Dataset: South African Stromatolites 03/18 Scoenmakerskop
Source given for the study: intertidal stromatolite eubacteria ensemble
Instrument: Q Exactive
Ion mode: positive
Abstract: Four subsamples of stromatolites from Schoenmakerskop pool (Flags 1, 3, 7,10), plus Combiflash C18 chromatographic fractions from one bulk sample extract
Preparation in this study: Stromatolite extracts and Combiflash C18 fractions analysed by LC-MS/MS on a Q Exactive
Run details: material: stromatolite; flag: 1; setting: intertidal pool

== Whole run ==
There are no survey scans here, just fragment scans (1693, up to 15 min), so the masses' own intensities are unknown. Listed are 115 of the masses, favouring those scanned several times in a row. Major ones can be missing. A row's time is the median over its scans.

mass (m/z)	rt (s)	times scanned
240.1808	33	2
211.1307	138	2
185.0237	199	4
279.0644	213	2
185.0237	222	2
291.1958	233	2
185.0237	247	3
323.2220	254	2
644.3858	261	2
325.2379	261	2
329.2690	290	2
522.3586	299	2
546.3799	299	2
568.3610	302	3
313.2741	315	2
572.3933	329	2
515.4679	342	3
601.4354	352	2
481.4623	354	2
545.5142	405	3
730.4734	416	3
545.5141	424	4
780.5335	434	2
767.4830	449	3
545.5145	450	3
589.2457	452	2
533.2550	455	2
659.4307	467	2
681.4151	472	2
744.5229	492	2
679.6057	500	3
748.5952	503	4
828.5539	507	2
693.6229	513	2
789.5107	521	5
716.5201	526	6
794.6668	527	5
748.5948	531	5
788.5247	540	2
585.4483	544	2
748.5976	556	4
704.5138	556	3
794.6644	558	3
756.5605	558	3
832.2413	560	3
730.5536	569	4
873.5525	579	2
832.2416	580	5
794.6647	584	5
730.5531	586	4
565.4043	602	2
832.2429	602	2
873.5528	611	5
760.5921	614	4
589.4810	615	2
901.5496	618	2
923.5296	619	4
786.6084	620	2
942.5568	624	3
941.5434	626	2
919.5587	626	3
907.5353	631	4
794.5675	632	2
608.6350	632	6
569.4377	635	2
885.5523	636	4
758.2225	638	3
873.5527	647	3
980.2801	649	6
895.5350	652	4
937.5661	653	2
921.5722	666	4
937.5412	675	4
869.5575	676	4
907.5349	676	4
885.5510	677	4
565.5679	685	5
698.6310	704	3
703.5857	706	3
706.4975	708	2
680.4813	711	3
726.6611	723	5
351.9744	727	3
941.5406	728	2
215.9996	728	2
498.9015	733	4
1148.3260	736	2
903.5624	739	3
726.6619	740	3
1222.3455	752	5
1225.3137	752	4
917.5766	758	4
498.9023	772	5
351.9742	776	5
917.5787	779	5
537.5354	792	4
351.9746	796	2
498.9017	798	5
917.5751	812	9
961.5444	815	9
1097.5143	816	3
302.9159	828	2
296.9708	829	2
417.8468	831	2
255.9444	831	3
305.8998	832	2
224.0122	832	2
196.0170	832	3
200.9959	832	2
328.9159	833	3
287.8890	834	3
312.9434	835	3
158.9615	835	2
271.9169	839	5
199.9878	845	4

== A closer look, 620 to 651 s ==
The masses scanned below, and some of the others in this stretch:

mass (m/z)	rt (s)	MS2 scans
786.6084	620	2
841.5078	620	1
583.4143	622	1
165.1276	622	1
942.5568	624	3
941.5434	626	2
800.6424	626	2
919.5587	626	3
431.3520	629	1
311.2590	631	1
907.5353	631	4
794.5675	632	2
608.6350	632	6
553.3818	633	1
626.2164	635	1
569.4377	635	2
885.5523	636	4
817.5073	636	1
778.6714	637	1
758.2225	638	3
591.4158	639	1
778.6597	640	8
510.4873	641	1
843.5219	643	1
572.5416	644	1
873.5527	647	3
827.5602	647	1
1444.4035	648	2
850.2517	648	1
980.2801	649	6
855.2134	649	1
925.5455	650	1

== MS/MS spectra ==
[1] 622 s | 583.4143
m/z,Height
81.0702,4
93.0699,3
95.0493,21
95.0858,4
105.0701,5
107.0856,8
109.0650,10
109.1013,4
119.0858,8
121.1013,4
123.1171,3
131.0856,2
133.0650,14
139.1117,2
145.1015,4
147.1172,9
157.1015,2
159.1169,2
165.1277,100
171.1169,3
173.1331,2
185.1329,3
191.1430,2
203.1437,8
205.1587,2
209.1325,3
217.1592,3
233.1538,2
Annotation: The ion is C40H55O3+. This ion alone may not settle the call. Estimated probability 0.98.
Peak assignments: 203.1437 C14H19O+; 165.1277 C11H17O+; 147.1172 C11H15+; 133.0650 C9H9O+; 121.1013 C9H13+; 119.0858 C9H11+; 109.1013 C8H13+; 109.0650 C7H9O+; 107.0856 C8H11+; 105.0701 C8H9+; 95.0493 C6H7O+

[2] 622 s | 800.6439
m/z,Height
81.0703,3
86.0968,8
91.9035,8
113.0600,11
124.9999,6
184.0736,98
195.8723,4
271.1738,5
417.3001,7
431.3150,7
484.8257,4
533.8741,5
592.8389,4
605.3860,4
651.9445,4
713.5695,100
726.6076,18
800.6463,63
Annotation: Small ions: 113.0600 C6H9O2+, 86.0968 C5H12N+.

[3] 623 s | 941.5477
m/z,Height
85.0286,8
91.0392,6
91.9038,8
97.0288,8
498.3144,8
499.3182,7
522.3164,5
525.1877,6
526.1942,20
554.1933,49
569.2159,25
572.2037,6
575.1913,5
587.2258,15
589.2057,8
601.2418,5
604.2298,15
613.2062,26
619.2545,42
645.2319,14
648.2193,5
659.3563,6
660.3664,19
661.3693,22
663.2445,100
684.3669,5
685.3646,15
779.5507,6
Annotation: Small ions: 97.0288 C5H5O2+, 91.0392 C3H7O3+, 85.0286 C4H5O2+.

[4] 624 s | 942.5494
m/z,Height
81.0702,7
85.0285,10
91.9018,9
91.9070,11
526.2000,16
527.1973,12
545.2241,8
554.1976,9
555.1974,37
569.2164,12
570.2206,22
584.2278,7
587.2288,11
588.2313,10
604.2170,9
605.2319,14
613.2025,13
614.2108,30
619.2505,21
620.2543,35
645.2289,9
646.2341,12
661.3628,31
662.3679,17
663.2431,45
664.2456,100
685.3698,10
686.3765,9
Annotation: Small ions: 85.0285 C4H5O2+, 81.0702 C6H9+.

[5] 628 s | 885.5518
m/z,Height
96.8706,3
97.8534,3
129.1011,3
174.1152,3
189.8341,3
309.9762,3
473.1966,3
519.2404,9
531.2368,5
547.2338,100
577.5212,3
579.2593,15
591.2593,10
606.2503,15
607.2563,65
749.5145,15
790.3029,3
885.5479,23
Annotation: Tentatively Pheophytin-b, C=Cc1c(C)c2cc3nc(c4c5[nH]c(cc6nc(cc1[nH]2)C(C=O)=C6CC)c(C)c5C(=O)C4C(=O)OC)C(CCC(=O)OCC=C(C)CCCC(C)CCCC(C)CCCC(C)C)C3C or a related isomer (C55H72N4O6, [M+H]+). Estimated probability 0.51.
Chance of each structure for C55H72N4O6 [M+H]+: Pheophytin-b, C=Cc1c(C)c2cc3nc(c4c5[nH]c(cc6nc(cc1[nH]2)C(C=O)=C6CC)c(C)c5C(=O)C4C(=O)OC)C(CCC(=O)OCC=C(C)CCCC(C)CCCC(C)CCCC(C)C)C3C, p=38%; not listed, p=62%
Peak assignments: 885.5479 C55H73N4O6+ (precursor); 607.2563 C35H35N4O6+; 606.2503 C35H34N4O6+•; 591.2593 C35H35N4O5+; 579.2593 C34H35N4O5+; 547.2338 C33H31N4O4+; 519.2404 C32H31N4O3+

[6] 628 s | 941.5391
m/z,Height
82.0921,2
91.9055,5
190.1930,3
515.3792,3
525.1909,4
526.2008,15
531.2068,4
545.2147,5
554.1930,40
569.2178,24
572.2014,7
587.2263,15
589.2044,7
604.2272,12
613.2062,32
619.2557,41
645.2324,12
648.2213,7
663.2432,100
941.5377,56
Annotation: C55H74N4NaO8+; most likely C55H74N4O8 as [M+Na]+. No structure assigned. This ion alone may not settle the call. Estimated probability 0.82.
Peak assignments: 941.5377 C55H74N4NaO8+ (precursor); 645.2324 C35H34N4NaO7+; 613.2062 C34H30N4NaO6+; 604.2272 C33H33N4NaO6+•; 589.2044 C32H30N4NaO6+; 587.2263 C33H32N4NaO5+

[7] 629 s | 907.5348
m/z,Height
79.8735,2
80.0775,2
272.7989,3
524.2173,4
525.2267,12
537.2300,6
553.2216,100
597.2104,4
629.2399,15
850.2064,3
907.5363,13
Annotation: Appears at about the same time as scan 5, and together they fit one molecule, C55H72N4O6, as [M+H]+ there and [M+Na]+ here. That would make the ion C55H72N4NaO6+.

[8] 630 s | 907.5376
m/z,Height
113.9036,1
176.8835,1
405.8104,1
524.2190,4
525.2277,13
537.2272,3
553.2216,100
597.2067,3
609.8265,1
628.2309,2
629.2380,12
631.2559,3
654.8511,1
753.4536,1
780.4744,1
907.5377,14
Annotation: Comes out with scan 5, and the two masses fit one molecule, C55H72N4O6, as [M+H]+ there and [M+Na]+ here. That would make the ion C55H72N4NaO6+.

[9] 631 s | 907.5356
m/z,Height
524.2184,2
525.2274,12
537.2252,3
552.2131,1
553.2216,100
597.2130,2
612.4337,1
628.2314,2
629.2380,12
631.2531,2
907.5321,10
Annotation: Comes out with scan 5, and the two masses fit one molecule, C55H72N4O6, as [M+H]+ there and [M+Na]+ here. That would make the ion C55H72N4NaO6+.

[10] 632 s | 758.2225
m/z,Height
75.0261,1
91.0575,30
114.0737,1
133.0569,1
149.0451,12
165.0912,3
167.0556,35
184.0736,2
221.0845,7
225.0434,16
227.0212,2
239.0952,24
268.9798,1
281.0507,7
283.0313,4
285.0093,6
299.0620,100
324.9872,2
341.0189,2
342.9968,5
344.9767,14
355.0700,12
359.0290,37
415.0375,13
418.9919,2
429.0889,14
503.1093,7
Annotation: Likely siloxane background ion. Estimated probability 0.95.

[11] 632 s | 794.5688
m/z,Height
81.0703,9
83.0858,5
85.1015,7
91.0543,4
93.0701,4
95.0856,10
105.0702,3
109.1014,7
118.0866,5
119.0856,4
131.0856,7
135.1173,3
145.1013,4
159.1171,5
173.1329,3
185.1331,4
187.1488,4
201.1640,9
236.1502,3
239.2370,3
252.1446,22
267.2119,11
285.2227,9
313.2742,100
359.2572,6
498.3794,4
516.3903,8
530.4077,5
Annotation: Tentative composition C45H81NO8P+. Estimated probability 0.77.
Peak assignments: 359.2572 C23H35O3+; 313.2742 C19H37O3+; 285.2227 C20H29O+; 267.2119 C20H27+; 201.1640 C15H21+; 159.1171 C12H15+; 131.0856 C10H11+; 118.0866 C5H12NO2+; 109.1014 C8H13+; 95.0856 C7H11+; 93.0701 C7H9+; 85.1015 C6H13+; 83.0858 C6H11+; 81.0703 C6H9+

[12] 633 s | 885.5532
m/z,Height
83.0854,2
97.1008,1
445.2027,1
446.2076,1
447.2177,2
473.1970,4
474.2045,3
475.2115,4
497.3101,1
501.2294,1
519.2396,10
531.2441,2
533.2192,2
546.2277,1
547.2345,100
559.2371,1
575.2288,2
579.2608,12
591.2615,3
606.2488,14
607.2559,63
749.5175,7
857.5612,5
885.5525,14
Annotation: Tentatively Pheophytin-b, C=Cc1c(C)c2cc3nc(c4c5[nH]c(cc6nc(cc1[nH]2)C(C=O)=C6CC)c(C)c5C(=O)C4C(=O)OC)C(CCC(=O)OCC=C(C)CCCC(C)CCCC(C)CCCC(C)C)C3C or a related isomer (C55H72N4O6, [M+H]+). Estimated probability 0.51. Likely class: Tetrapyrroles and derivatives.
Chance of each structure for C55H72N4O6 [M+H]+: Pheophytin-b, C=Cc1c(C)c2cc3nc(c4c5[nH]c(cc6nc(cc1[nH]2)C(C=O)=C6CC)c(C)c5C(=O)C4C(=O)OC)C(CCC(=O)OCC=C(C)CCCC(C)CCCC(C)CCCC(C)C)C3C, p=39%; not listed, p=61%
Peak assignments: 885.5525 C55H73N4O6+ (precursor); 857.5612 C54H73N4O5+; 607.2559 C35H35N4O6+; 606.2488 C35H34N4O6+•; 579.2608 C34H35N4O5+; 547.2345 C33H31N4O4+; 519.2396 C32H31N4O3+

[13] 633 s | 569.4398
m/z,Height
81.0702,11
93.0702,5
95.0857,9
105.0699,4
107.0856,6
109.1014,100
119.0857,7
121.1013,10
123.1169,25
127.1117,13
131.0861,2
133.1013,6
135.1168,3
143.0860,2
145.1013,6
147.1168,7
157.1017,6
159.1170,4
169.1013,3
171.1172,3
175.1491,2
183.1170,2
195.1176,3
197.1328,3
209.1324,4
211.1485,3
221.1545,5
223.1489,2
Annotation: Formula candidates: C33H61O7+, score 0.33. Small ions: 157.1017 C12H13+, 147.1168 C11H15+, 145.1013 C11H13+, 133.1013 C10H13+, 123.1169 C9H15+, 121.1013 C9H13+, 119.0857 C9H11+, 109.1014 C8H13+, 107.0856 C8H11+, 95.0857 C7H11+, 93.0702 C7H9+, 81.0702 C6H9+.

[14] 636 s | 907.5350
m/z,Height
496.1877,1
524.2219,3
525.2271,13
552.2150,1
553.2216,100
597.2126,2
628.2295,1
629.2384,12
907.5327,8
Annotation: Appears at about the same time as scan 5, and together they fit one molecule, C55H72N4O6, as [M+H]+ there and [M+Na]+ here. That would make the ion C55H72N4NaO6+.

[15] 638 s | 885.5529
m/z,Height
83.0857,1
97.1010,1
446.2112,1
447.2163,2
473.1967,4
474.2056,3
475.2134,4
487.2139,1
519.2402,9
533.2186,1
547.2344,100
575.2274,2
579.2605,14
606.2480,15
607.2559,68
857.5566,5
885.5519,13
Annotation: Tentatively Pheophytin-b, C=Cc1c(C)c2cc3nc(c4c5[nH]c(cc6nc(cc1[nH]2)C(C=O)=C6CC)c(C)c5C(=O)C4C(=O)OC)C(CCC(=O)OCC=C(C)CCCC(C)CCCC(C)CCCC(C)C)C3C or a related isomer (C55H72N4O6, [M+H]+). Estimated probability 0.51. Likely class: Tetrapyrroles and derivatives.
Chance of each structure for C55H72N4O6 [M+H]+: Pheophytin-b, C=Cc1c(C)c2cc3nc(c4c5[nH]c(cc6nc(cc1[nH]2)C(C=O)=C6CC)c(C)c5C(=O)C4C(=O)OC)C(CCC(=O)OCC=C(C)CCCC(C)CCCC(C)CCCC(C)C)C3C, p=39%; not listed, p=61%
Peak assignments: 885.5519 C55H73N4O6+ (precursor); 857.5566 C54H73N4O5+; 607.2559 C35H35N4O6+; 606.2480 C35H34N4O6+•; 579.2605 C34H35N4O5+; 547.2344 C33H31N4O4+; 519.2402 C32H31N4O3+

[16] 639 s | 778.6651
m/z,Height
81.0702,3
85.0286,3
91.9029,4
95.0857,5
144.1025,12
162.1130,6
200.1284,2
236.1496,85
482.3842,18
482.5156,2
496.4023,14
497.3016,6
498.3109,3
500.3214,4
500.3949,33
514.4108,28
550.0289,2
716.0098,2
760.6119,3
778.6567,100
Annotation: Small ions: 162.1130 C7H16NO3+, 144.1025 C7H14NO2+, 95.0857 C7H11+.

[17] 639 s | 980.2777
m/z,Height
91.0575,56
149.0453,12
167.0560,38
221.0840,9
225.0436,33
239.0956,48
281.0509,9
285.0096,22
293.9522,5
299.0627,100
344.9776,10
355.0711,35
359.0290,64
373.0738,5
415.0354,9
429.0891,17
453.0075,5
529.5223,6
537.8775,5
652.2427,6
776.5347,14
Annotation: Likely siloxane background ion. Estimated probability 0.95.

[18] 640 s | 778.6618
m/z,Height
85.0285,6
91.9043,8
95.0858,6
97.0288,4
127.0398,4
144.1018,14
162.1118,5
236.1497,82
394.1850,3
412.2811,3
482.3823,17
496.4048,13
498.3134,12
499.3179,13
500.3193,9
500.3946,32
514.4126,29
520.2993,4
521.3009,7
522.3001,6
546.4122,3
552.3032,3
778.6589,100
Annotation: Small ions: 95.0858 C7H11+, 85.0285 C4H5O2+.

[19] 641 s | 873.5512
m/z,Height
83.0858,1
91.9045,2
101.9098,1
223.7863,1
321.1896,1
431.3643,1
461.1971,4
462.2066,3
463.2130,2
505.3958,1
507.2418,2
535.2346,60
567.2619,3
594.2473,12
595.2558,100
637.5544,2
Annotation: C54H73N4O6+; most likely C54H72N4O6 as [M+H]+. No structure assigned. Estimated probability 0.83.
Peak assignments: 595.2558 C34H35N4O6+; 594.2473 C34H34N4O6+•; 535.2346 C32H31N4O4+

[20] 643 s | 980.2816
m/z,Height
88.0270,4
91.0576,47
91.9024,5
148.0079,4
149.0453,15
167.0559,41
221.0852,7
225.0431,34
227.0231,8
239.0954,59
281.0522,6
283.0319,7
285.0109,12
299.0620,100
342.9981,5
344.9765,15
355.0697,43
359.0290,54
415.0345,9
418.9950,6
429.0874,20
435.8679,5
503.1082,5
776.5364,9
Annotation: Likely siloxane background ion. Estimated probability 0.95.

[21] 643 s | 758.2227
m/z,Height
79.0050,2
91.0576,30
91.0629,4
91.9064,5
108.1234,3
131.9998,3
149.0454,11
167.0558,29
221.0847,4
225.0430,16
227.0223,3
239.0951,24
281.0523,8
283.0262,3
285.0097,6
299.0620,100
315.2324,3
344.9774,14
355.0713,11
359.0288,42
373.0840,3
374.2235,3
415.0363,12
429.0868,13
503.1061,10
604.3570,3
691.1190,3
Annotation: Likely siloxane background ion. Estimated probability 0.95.

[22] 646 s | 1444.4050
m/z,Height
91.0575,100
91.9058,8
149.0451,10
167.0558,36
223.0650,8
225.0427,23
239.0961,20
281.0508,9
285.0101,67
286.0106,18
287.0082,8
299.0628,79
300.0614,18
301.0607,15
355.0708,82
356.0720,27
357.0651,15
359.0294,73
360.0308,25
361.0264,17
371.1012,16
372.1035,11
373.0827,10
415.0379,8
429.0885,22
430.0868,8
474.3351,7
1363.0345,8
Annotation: Likely siloxane background ion. Estimated probability 0.95.

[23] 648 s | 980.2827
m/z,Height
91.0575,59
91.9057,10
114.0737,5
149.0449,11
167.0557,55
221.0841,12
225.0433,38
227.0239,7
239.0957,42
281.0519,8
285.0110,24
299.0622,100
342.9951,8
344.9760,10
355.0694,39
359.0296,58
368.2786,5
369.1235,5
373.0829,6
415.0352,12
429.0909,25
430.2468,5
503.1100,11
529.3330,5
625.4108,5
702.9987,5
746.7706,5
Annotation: Likely siloxane background ion. Estimated probability 0.95.

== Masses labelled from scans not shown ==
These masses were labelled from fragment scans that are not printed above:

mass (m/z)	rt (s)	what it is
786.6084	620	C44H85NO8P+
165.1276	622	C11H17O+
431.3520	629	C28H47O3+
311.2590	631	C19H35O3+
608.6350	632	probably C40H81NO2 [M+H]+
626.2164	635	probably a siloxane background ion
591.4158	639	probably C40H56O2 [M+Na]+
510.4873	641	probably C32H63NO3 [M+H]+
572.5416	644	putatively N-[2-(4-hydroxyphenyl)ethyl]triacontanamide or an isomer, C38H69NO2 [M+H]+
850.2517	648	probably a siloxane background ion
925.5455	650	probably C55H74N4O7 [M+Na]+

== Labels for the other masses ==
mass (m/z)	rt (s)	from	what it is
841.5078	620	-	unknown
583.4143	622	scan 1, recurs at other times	probably C40H55O3+ (perhaps background, or a peak's tail)
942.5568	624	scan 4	unknown
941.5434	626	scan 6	probably C55H74N4O8 [M+Na]+
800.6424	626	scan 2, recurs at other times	unknown (perhaps background, or a peak's tail)
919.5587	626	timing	probably [M+H]+ of the molecule that gives 941.5434 (C55H74N4O8)
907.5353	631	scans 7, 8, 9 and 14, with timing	probably [M+Na]+ of the molecule that gives 885.5523 (tentatively Pheophytin-b or an isomer)
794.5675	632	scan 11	tentatively C45H81NO8P+
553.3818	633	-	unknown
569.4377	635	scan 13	unknown
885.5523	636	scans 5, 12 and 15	tentatively Pheophytin-b or an isomer, C55H72N4O6 [M+H]+
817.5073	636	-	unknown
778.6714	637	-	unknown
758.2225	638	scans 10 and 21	probably a siloxane background ion
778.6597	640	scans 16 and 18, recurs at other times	unknown (perhaps background, or a peak's tail)
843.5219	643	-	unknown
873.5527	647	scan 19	probably C54H72N4O6 [M+H]+
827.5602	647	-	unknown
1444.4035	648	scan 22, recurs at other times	probably a siloxane background ion (perhaps background, or a peak's tail)
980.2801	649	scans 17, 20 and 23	probably a siloxane background ion
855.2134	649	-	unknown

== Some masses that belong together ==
- At 626 s, 2 masses probably come from one molecule, C55H74N4O8: 941.5434 [M+Na]+ and 919.5587 [M+H]+.
- At 636 s, 2 masses probably come from one molecule, tentatively Pheophytin-b or an isomer (C55H72N4O6): 885.5523 [M+H]+ and 907.5353 [M+Na]+.